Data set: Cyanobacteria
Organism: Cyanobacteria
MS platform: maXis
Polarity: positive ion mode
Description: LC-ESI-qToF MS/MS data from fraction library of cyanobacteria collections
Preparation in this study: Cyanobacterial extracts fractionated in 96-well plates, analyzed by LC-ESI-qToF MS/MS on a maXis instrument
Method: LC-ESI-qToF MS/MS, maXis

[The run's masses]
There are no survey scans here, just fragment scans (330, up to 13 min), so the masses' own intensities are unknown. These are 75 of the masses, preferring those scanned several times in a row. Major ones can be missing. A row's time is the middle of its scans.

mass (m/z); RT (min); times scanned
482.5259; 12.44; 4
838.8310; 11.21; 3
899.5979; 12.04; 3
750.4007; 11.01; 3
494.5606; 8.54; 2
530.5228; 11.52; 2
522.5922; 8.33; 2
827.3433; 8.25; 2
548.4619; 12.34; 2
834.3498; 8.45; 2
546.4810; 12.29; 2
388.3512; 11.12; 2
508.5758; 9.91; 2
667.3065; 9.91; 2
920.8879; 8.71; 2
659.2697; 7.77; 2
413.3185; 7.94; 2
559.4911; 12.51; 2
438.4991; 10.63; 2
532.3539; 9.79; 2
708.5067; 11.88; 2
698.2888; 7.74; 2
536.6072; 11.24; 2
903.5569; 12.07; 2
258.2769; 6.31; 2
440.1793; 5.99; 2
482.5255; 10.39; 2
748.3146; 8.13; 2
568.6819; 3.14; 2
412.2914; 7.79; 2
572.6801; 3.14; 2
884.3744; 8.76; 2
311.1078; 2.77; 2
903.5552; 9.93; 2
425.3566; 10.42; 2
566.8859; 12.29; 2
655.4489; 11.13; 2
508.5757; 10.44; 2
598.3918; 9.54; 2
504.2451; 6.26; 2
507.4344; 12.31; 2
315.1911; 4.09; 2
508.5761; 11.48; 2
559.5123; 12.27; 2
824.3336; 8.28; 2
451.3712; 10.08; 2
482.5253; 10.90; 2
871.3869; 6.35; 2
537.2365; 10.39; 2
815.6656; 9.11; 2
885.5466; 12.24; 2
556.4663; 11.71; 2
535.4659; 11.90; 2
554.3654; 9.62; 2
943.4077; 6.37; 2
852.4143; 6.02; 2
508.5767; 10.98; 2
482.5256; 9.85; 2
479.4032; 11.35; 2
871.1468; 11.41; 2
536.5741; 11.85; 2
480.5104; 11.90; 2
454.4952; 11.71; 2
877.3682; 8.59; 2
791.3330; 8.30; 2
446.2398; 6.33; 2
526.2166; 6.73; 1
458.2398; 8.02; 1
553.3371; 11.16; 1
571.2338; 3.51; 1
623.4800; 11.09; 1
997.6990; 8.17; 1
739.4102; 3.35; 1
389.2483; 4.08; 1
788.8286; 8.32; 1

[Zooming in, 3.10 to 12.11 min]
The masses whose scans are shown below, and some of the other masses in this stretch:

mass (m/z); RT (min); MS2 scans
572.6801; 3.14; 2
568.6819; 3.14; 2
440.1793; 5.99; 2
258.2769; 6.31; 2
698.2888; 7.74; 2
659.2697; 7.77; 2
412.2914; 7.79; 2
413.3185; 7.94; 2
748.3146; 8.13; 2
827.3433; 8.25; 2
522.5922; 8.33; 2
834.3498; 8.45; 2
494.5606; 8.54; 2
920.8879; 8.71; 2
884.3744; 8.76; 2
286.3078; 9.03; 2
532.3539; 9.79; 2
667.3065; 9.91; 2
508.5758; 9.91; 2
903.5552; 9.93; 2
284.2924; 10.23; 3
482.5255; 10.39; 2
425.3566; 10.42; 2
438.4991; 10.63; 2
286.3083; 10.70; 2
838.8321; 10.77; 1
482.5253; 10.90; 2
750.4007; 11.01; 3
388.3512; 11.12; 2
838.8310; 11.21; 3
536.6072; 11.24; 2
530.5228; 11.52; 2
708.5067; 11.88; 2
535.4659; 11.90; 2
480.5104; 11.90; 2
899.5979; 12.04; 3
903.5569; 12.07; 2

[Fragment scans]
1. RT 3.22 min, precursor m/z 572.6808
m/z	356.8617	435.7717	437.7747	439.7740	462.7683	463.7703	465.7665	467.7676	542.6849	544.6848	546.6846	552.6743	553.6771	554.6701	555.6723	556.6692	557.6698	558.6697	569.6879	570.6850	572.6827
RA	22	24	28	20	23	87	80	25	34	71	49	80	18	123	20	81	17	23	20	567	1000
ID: Reads as inorganic or metal-containing ion. (p = 0.80)

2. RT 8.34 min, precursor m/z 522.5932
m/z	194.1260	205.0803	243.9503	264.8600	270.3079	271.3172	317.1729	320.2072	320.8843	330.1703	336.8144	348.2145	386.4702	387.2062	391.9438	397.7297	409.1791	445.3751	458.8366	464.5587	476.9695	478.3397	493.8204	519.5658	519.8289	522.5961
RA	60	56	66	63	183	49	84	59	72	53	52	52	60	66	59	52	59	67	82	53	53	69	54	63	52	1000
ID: Tentative composition C36H76N+. This scan alone may not settle the call.

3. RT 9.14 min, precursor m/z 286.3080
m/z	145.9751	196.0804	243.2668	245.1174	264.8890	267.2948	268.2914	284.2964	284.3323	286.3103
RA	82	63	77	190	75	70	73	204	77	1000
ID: The ion is C18H40NO+. This scan alone may not settle the call.

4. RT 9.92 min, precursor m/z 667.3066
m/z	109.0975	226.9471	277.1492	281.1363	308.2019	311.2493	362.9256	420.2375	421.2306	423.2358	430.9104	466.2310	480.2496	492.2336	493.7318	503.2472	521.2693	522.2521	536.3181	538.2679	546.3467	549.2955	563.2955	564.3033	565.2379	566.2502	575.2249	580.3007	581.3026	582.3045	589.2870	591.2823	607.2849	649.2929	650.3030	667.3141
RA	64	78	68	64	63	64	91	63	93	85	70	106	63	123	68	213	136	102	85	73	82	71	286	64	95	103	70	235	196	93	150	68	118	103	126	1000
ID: Tentative composition C38H43N4O7+. This scan alone may not settle the call. (p = 0.64).
Peak assignments: 277.1492 = C10H21N4O5+ | 308.2019 = C21H26NO+ | 311.2493 = C21H31N2+ | 420.2375 = C23H34NO6+ | 466.2310 = C26H32N3O5+ | 536.3181 = C36H42NO3+ | 538.2679 = C33H36N3O4+ | 667.3141 = C38H43N4O7+ precursor
Ranked candidates for C38H42N4O7 [M+H]+: C=Cc1c(C)c2cc3nc(c4c5nc(cc6[nH]c(cc1[nH]2)c(C)c6CC)C(C)=C5C(=O)OC4(O)C(=O)OCC)C(CCC(=O)OCC)C3C 24% | COC(=O)CCC1=C(C)C2=NC1=CC1=NC(=Cc3[nH]c(c(=C(C)O)c3C)=CC3=NC(=C2)C(CCC(=O)OC)=C3C)C(C)=C1CCC(=O)OC 3% | not listed 73%

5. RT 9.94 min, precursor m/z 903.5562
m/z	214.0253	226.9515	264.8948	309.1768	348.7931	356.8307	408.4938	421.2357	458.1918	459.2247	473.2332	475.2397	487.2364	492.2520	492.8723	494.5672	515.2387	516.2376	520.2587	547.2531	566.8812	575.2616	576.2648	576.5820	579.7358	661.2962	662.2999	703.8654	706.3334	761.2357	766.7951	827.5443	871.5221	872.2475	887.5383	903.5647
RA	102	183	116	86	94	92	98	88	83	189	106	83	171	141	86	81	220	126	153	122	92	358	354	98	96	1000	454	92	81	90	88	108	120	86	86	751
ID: C55H75N4O7+; most likely C55H74N4O7 as [M+H]+. No structure assigned. (p = 0.75). Class: Tetrapyrroles and derivatives. This scan alone may not settle the call.
Peak assignments: 309.1768 = C11H25N4O6+ | 516.2376 = C31H34NO6+ | 520.2587 = C33H34N3O3+ | 575.2616 = C35H35N4O4+ | 576.2648 = C32H38N3O7+ | 887.5383 = C54H71N4O7+ loss of CH4 | 903.5647 = C55H75N4O7+ precursor
Ranked candidates for C55H74N4O7 [M+H]+: C=Cc1c(C)c2cc3nc(c4c5nc(cc6[nH]c(cc1[nH]2)c(C)c6CC)C(C)=C5C(=O)OC4(O)C(=O)OC)C(CCC(=O)OCC=C(C)CCCC(C)CCCC(C)CCCC(C)C)C3C 9% | CCC1=C(C)C2=NC1=CC1=C(C)C3=C(O)C(O)(C(=O)OC)C(=C4NC(=CC5=NC(=C2)C(C(C)=O)=C5C)C(C)C4CCC(=O)OCC=C(C)CCCC(C)CCCC(C)CCCC(C)C)C3=N1 3% | not listed 88%

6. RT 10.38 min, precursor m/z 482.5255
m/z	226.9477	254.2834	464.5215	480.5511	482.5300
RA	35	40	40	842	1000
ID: Reads as inorganic or metal-containing ion. (p = 0.80)

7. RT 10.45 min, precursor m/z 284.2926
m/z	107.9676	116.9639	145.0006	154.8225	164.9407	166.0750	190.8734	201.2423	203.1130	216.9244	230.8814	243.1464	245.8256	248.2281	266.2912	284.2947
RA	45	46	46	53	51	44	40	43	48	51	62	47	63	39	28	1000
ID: Tentative composition C18H38NO+. This scan alone may not settle the call.

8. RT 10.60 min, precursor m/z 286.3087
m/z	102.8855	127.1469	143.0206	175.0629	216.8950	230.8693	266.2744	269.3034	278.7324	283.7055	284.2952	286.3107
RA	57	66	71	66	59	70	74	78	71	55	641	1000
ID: The ion is C18H40NO+. This scan alone may not settle the call.

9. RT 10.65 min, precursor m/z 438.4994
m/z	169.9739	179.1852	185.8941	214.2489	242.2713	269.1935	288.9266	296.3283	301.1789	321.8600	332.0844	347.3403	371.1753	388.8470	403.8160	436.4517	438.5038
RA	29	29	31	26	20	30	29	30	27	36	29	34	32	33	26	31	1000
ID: Tentative composition C30H64N+. This scan alone may not settle the call.

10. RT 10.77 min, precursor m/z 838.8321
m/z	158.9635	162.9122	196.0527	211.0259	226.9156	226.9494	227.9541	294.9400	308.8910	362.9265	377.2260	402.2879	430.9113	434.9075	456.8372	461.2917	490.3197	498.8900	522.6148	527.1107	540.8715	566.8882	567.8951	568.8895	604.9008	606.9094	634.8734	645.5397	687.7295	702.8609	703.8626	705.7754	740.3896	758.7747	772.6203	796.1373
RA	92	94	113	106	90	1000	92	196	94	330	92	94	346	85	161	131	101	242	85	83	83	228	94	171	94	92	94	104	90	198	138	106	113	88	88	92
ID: Likely salt cluster ion: C12H8O20F6Na11+. This scan alone may not settle the call. (p = 0.88)

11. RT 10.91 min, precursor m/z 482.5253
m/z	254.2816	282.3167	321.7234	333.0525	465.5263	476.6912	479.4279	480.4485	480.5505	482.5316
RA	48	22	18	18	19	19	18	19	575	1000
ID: Reads as inorganic or metal-containing ion. (p = 0.80)

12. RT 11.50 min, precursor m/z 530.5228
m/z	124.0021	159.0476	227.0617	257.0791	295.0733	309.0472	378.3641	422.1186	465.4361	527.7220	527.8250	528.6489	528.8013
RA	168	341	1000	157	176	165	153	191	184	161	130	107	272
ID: Tentative composition C34H69NNaO+. This ion alone may not settle the call.

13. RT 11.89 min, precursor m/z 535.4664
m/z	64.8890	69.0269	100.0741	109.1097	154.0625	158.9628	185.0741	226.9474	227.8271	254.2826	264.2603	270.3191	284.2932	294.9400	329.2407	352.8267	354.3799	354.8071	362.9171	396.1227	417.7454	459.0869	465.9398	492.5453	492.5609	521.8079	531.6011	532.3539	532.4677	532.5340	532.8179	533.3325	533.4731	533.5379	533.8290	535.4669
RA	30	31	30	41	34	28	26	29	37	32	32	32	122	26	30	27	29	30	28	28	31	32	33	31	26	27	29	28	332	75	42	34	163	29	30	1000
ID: Tentative composition C32H64NaO4+. This ion alone may not settle the call.

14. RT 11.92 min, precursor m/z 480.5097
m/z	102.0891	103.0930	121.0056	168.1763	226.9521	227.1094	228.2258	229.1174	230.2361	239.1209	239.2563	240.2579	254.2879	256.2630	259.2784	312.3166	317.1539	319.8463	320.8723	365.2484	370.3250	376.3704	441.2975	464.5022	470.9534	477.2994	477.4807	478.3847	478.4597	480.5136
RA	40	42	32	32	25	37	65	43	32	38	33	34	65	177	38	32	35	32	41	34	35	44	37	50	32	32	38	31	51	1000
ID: Tentative composition C32H66NO+. This scan alone may not settle the call.

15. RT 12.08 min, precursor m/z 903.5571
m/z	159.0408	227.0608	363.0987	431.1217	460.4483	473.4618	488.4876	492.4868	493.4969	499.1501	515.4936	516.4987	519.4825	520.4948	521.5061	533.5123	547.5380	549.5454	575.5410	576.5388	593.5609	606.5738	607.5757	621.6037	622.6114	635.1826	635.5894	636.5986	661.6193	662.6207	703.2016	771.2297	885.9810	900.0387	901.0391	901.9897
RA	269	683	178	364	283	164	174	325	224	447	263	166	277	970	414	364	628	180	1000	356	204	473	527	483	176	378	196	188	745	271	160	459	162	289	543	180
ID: Tentative composition C55H75N4O7+. This scan alone may not settle the call.

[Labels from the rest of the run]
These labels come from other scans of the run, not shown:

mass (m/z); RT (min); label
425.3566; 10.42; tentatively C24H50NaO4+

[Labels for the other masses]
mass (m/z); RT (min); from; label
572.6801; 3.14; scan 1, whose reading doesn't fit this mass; unlabelled
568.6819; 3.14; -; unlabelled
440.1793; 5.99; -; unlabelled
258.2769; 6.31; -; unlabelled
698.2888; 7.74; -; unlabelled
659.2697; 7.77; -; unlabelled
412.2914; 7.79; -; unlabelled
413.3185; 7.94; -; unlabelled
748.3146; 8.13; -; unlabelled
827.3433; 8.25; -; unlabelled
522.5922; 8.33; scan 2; tentatively C36H76N+
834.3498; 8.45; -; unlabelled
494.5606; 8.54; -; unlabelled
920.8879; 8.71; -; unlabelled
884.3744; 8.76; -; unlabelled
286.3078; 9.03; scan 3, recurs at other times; probably C18H40NO+ (perhaps background, or a peak's tail)
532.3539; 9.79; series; probably an ethoxylated polymer, one of a series 44.026 Da apart in neutral mass
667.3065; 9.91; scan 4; tentatively C38H43N4O7+
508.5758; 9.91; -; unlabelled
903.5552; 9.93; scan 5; probably C55H74N4O7 [M+H]+
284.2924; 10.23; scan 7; tentatively C18H38NO+
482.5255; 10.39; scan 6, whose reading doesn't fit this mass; unlabelled
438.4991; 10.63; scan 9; tentatively C30H64N+
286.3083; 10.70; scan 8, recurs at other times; probably C18H40NO+ (perhaps background, or a peak's tail)
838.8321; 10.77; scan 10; probably a salt cluster ion
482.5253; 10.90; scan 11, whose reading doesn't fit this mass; unlabelled
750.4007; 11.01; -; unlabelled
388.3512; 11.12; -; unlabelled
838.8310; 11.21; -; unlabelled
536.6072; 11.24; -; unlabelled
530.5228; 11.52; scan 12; tentatively C34H69NNaO+
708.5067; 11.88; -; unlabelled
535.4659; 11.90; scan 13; tentatively C32H64NaO4+
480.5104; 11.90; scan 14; tentatively C32H66NO+
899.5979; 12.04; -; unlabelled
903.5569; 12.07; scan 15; tentatively C55H75N4O7+